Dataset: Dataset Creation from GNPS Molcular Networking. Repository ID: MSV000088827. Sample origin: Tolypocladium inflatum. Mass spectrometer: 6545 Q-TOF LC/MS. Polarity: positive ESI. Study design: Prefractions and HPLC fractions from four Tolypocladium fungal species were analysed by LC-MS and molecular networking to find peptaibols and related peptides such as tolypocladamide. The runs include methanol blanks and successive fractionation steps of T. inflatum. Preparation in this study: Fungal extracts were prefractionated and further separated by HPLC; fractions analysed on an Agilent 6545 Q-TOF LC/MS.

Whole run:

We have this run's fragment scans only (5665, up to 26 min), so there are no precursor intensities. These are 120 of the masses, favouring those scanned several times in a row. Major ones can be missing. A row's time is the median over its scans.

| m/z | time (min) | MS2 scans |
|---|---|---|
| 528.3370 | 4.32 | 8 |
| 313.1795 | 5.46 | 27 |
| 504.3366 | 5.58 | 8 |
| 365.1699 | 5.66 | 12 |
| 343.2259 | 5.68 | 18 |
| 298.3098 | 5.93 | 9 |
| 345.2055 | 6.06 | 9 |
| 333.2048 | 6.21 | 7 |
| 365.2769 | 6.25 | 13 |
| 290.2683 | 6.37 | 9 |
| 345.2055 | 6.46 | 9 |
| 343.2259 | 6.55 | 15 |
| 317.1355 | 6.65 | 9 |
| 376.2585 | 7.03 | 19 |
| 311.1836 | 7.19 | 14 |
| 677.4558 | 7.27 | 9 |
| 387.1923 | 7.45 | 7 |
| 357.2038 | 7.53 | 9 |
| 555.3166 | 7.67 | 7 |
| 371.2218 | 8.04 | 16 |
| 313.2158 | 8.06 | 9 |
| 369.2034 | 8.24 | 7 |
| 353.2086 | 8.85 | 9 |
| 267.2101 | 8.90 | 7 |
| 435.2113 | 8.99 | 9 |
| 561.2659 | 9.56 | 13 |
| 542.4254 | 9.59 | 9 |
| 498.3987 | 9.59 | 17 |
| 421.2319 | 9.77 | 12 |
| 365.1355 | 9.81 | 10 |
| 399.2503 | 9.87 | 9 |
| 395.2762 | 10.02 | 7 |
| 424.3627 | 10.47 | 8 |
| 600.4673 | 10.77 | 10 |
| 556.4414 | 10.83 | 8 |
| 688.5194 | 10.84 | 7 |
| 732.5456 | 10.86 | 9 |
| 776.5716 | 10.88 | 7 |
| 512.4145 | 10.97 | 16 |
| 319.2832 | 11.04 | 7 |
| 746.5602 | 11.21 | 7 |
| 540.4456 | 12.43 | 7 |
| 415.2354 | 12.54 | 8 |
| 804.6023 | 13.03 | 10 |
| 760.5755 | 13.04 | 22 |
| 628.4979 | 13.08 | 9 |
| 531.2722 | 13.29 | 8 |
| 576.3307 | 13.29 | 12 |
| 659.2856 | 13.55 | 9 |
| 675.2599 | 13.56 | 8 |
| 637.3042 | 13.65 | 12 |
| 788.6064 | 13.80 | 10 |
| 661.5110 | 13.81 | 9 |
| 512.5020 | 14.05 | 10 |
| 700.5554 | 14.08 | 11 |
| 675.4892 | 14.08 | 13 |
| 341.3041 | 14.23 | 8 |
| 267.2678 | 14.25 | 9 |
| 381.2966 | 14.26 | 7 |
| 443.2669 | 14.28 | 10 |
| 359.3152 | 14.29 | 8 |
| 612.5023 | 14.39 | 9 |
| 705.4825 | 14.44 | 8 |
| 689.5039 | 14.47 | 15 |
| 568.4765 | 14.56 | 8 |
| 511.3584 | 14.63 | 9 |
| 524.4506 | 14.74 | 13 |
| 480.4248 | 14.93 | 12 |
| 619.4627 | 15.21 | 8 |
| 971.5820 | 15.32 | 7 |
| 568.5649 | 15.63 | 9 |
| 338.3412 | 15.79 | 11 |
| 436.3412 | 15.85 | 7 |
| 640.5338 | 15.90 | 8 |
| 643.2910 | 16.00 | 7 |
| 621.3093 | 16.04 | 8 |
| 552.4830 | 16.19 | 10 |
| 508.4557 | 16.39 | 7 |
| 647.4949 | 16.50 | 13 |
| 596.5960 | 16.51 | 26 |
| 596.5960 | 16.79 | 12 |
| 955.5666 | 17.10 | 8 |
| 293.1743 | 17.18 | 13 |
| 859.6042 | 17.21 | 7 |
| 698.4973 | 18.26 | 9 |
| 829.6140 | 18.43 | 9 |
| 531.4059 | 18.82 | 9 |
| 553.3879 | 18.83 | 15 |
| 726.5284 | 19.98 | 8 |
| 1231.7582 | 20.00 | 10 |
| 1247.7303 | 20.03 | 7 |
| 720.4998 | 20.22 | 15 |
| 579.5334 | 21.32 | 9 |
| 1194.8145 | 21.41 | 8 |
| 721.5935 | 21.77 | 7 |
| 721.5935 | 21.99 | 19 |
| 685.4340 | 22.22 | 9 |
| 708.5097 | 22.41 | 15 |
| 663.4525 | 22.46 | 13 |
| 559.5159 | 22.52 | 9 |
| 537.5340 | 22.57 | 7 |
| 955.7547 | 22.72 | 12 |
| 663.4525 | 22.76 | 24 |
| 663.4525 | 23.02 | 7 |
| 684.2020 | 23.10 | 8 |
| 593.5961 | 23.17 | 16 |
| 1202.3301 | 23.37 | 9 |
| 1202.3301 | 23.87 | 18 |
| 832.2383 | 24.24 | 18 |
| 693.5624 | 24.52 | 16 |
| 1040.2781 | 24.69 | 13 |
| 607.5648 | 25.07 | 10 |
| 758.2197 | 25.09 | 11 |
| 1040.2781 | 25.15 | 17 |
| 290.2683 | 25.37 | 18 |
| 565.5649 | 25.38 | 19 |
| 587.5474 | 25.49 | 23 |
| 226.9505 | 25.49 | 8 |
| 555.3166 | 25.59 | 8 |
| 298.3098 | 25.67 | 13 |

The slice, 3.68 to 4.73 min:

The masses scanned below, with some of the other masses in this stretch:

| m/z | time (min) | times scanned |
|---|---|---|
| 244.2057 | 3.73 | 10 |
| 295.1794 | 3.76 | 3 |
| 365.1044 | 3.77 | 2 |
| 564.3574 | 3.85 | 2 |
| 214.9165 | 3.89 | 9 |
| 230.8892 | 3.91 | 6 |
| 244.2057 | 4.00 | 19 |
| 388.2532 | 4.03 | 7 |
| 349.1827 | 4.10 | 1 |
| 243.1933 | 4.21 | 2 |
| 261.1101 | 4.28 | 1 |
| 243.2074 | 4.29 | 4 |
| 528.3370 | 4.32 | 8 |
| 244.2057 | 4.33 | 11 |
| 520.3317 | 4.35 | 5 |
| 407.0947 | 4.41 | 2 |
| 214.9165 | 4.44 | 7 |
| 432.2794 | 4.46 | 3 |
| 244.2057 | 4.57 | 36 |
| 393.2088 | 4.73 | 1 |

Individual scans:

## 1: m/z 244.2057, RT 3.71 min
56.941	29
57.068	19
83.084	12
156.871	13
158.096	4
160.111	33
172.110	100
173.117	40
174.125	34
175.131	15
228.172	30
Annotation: Tentative composition C17H26N+. Much of the strong signal is not assigned to this ion.

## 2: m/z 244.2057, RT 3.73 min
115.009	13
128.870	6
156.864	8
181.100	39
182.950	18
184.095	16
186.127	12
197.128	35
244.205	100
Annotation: Tentative composition C17H26N+. Much of the strong signal is not assigned to this ion.

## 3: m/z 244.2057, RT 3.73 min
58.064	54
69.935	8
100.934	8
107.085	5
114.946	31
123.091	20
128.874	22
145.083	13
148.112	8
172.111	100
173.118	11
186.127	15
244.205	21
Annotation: Tentative composition C17H26N+. A better scan would help confirm this.
Peaks: m/z 244.205 C17H26N+ (precursor); m/z 186.127 C13H16N+; m/z 172.111 C12H14N+; m/z 148.112 C10H14N+; m/z 107.085 C8H11+; m/z 58.064 C3H8N+

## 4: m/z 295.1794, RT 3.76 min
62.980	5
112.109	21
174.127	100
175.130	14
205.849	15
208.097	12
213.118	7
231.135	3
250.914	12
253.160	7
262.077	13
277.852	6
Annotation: Likely formula C19H22N2O ([M+H]+, ion C19H23N2O+). A better scan would help confirm this.
Peaks: m/z 253.160 C18H21O+; m/z 174.127 C12H16N+
Structure candidates for C19H22N2O [M+H]+, most likely first: 1-anilino-3-(2,3-dimethylindol-1-yl)propan-2-ol, Cc1c(C)n(CC(O)CNc2ccccc2)c2ccccc12, p=0.27; Cc1ccccc1NC(=O)C(C)N1CCCc2ccccc21, p=0.03; not listed, p=0.70

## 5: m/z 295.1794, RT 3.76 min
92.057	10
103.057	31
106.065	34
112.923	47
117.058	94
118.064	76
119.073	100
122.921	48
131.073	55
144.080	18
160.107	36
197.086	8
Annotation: Likely formula C19H22N2O ([M+H]+, ion C19H23N2O+).
Peaks: m/z 144.080 C10H10N+; m/z 131.073 C9H9N+•; m/z 119.073 C8H9N+•; m/z 118.064 C8H8N+; m/z 117.058 C8H7N+•; m/z 106.065 C7H8N+
Structure candidates for C19H22N2O [M+H]+, most likely first: 1-anilino-3-(2,3-dimethylindol-1-yl)propan-2-ol, Cc1c(C)n(CC(O)CNc2ccccc2)c2ccccc12, p=0.38; Cc1ccccc1NC(=O)C(C)N1CCCc2ccccc21, p=0.04; not listed, p=0.58

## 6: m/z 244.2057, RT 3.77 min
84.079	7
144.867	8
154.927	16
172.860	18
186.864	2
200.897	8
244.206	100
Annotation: Tentative composition C17H26N+. A better scan would help confirm this.

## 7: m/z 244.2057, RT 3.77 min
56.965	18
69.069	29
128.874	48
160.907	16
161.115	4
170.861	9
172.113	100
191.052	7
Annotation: Tentative composition C17H26N+.
Peaks: m/z 172.113 C12H14N+; m/z 69.069 C5H9+

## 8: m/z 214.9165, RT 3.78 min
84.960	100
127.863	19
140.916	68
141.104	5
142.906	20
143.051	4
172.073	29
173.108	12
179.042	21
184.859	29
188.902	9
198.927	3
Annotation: Likely inorganic or metal-containing ion.

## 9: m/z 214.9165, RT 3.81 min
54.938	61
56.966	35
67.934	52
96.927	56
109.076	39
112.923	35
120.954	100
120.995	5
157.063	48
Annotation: Likely inorganic or metal-containing ion.

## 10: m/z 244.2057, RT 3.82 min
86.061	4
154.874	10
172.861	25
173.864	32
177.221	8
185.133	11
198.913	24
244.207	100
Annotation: Tentative composition C17H26N+. A better scan would help confirm this.

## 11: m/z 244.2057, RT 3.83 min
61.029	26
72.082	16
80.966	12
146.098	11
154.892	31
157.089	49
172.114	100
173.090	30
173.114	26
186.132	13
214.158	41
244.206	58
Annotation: Tentative composition C17H26N+. A better scan would help confirm this.

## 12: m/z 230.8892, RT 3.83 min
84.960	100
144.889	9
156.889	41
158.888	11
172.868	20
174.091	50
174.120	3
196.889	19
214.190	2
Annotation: Likely inorganic or metal-containing ion.

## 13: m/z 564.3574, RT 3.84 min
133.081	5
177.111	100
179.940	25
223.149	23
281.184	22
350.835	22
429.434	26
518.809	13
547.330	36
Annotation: Tentative composition C24H54NO13+.
Peaks: m/z 547.330 C24H51O13+; m/z 223.149 C17H19+; m/z 177.111 C8H17O4+

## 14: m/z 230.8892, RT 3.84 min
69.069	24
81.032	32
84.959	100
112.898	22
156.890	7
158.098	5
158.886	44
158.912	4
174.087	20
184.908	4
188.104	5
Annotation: Likely inorganic or metal-containing ion. A better scan would help confirm this.

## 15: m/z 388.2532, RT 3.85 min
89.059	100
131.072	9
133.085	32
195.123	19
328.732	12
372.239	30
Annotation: [M+NH4]+ of C16H34O9; probably Octaethylene glycol, OCCOCCOCCOCCOCCOCCOCCOCCO or a near isomer. Class: Organooxygen compounds.
Peaks: m/z 195.123 C8H19O5+; m/z 133.085 C6H13O3+; m/z 89.059 C4H9O2+
Structure candidates for C16H34O9 [M+NH4]+, most likely first: Octaethylene glycol, OCCOCCOCCOCCOCCOCCOCCOCCO, p=0.43; not listed, p=0.57

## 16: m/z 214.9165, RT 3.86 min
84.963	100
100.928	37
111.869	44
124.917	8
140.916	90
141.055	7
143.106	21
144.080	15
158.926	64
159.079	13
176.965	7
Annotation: Likely inorganic or metal-containing ion.

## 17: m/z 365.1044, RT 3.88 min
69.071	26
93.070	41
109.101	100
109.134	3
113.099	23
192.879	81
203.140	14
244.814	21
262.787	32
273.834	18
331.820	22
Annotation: Small ions: 109.101 C8H13+, 93.070 C7H9+.

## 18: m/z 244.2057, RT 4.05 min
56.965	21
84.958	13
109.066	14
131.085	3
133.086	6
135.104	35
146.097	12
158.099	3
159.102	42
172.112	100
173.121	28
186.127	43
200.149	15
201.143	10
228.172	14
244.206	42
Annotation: The ion is C17H26N+.
Peaks: m/z 244.206 C17H26N+ (precursor); m/z 186.127 C13H16N+; m/z 172.112 C12H14N+; m/z 146.097 C10H12N+; m/z 135.104 C9H13N+•
Structure candidates for C17H25N [M+H]+, most likely first: 1,3,3-trimethyl-2-methylidene-5-pentylindole, C=C1N(C)c2ccc(CCCCC)cc2C1(C)C, p=0.14; not listed, p=0.86

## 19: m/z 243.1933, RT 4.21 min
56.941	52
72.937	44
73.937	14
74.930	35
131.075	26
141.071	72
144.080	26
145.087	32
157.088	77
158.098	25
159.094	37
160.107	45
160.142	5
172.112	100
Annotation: Unknown.

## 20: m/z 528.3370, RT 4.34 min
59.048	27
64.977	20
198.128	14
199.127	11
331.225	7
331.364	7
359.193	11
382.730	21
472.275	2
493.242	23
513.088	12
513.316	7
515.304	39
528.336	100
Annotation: Tentative composition C37H42N3+. A better scan would help confirm this.

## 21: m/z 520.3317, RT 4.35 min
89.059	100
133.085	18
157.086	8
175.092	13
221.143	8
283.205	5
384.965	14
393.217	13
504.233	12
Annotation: [M+NH4]+ of C22H46O12, probably undecaethylene glycol, OCCOCCOCCOCCOCCOCCOCCOCCOCCOCCOCCO. Class: Organooxygen compounds.
Peaks: m/z 283.205 C20H27O+; m/z 157.086 C8H13O3+; m/z 133.085 C6H13O3+; m/z 89.059 C4H9O2+
Structure candidates for C22H46O12 [M+NH4]+, most likely first: undecaethylene glycol, OCCOCCOCCOCCOCCOCCOCCOCCOCCOCCOCCO, p=0.83; CCOC(O)COCCOCCOCCOCCOCCOCCOCCOCCOCCO, p=0.04; not listed, p=0.13

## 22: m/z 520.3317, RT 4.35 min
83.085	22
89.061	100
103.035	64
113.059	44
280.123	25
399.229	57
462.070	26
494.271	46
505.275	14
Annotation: Tentative composition C22H50NO12+.

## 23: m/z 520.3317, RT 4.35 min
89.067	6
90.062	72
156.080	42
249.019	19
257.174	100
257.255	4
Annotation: Tentative composition C22H50NO12+. Class: Organooxygen compounds. A better scan would help confirm this.
Peaks: m/z 257.174 C14H25O4+; m/z 156.080 C11H10N+

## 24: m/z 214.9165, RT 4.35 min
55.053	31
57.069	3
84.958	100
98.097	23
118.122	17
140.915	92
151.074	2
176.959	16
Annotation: Tentative composition C3H2Cl2N2O3P+. A better scan would help confirm this. Much of the strong signal is not assigned to this ion.

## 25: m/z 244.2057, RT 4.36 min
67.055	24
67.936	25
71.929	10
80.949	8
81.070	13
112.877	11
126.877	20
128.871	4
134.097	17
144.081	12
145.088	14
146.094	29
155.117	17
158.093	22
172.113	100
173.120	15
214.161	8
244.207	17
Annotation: Tentative composition C17H26N+.
Peaks: m/z 244.207 C17H26N+ (precursor); m/z 173.120 C12H15N+•; m/z 172.113 C12H14N+; m/z 145.088 C10H11N+•; m/z 144.081 C10H10N+; m/z 134.097 C9H12N+; m/z 81.070 C6H9+; m/z 67.055 C5H7+
Structure candidates for C17H25N [M+H]+, most likely first: 2-methyl-1-octylindole, CCCCCCCCn1c(C)cc2ccccc21, p=0.08; 9-butyl-1,2,3,4,5,6,7,8-octahydroacridine, CCCCc1c2c(nc3c1CCCC3)CCCC2, p=0.04; Cc1cccc2c1NC1(CCCCCC1)CC2C, p=0.03; CCCCCCCCc1cccc2c1CC=CN2 (in silico), p=0.03; not listed, p=0.82

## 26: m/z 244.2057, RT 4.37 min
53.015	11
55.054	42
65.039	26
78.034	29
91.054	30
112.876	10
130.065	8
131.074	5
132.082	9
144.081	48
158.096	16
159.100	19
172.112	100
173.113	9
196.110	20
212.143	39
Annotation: The ion is C17H26N+.
Peaks: m/z 172.112 C12H14N+; m/z 158.096 C11H12N+; m/z 144.081 C10H10N+; m/z 130.065 C9H8N+; m/z 91.054 C7H7+; m/z 78.034 C5H4N+; m/z 65.039 C5H5+; m/z 55.054 C4H7+
Structure candidates, most likely first: CCCCCCCCc1cccc2c1CC=CN2 as [M+H]+ (in silico), p=0.08; 1-hexyl-2,3,3-trimethylindol-1-ium, CCCCCC[N+]1=C(C)C(C)(C)c2ccccc21 as [M]+, p=0.06; Phencyclidine, c1ccc(C2(N3CCCCC3)CCCCC2)cc1 as [M+H]+, p=0.05; 2-methyl-1-octylindole, CCCCCCCCn1c(C)cc2ccccc21 as [M+H]+, p=0.05; not listed, p=0.76

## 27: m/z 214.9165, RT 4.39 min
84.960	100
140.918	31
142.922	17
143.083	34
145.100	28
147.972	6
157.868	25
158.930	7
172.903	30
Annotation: Likely inorganic or metal-containing ion.

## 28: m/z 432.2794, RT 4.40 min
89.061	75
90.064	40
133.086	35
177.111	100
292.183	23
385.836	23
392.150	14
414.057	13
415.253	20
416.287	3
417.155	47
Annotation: The ion is C18H42NO10+. A better scan would help confirm this.

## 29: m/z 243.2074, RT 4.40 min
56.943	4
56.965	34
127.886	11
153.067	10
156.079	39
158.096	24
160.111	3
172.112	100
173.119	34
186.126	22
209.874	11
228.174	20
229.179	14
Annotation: No confident match or formula.

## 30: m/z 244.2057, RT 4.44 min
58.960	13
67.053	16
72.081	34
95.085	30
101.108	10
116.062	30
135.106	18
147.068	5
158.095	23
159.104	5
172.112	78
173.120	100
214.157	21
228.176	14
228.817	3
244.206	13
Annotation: The ion is C17H26N+.
Peaks: m/z 244.206 C17H26N+ (precursor); m/z 228.176 C16H22N+; m/z 173.120 C12H15N+•; m/z 172.112 C12H14N+; m/z 158.095 C11H12N+; m/z 116.062 C9H8+•; m/z 95.085 C7H11+; m/z 72.081 C4H10N+; m/z 67.053 C5H7+

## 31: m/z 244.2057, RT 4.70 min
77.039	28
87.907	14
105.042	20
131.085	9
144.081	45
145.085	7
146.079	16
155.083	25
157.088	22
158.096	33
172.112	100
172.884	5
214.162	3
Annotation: The ion is C17H26N+.
Peaks: m/z 172.112 C12H14N+; m/z 158.096 C11H12N+; m/z 144.081 C10H10N+; m/z 131.085 C10H11+; m/z 77.039 C6H5+
Structure candidates for C17H25N [M+H]+, most likely first: 2-methyl-1-octylindole, CCCCCCCCn1c(C)cc2ccccc21, p=0.11; not listed, p=0.89

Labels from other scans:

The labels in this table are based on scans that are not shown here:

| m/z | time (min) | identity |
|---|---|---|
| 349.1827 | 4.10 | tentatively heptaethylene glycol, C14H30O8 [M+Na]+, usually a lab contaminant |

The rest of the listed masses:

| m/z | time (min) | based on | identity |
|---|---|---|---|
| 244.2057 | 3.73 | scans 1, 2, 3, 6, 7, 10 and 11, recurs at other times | tentatively C17H26N+ (the spectrum may be mixed) (perhaps background, or a peak's tail) |
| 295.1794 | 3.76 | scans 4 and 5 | probably C19H22N2O [M+H]+ |
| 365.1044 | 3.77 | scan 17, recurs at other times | unassigned (perhaps background, or a peak's tail) |
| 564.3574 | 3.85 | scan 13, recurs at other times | tentatively C24H54NO13+ (perhaps background, or a peak's tail) |
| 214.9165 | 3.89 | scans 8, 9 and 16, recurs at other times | probably an inorganic or metal-containing ion (perhaps background, or a peak's tail) |
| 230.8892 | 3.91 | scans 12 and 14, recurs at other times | probably an inorganic or metal-containing ion (perhaps background, or a peak's tail) |
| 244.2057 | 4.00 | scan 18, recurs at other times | C17H26N+ (perhaps background, or a peak's tail) |
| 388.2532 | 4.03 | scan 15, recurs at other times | likely Octaethylene glycol or an isomer, C16H34O9 [M+NH4]+, usually a lab contaminant (perhaps background, or a peak's tail) |
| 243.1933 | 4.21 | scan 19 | unassigned |
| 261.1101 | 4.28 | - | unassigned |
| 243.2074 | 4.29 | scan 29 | unassigned |
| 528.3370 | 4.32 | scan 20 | tentatively C37H42N3+ |
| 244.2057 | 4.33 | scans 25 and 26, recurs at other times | tentatively C17H26N+ (perhaps background, or a peak's tail) |
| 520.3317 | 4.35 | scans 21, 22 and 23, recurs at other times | likely undecaethylene glycol, C22H46O12 [M+NH4]+, usually a lab contaminant (perhaps background, or a peak's tail) |
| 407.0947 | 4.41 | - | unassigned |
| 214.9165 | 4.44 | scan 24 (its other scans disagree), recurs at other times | tentatively C3H2Cl2N2O3P+ (the spectrum may be mixed) (perhaps background, or a peak's tail) |
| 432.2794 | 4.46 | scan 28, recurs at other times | probably C18H42NO10+ (perhaps background, or a peak's tail) |
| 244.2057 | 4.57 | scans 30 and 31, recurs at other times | C17H26N+ (perhaps background, or a peak's tail) |
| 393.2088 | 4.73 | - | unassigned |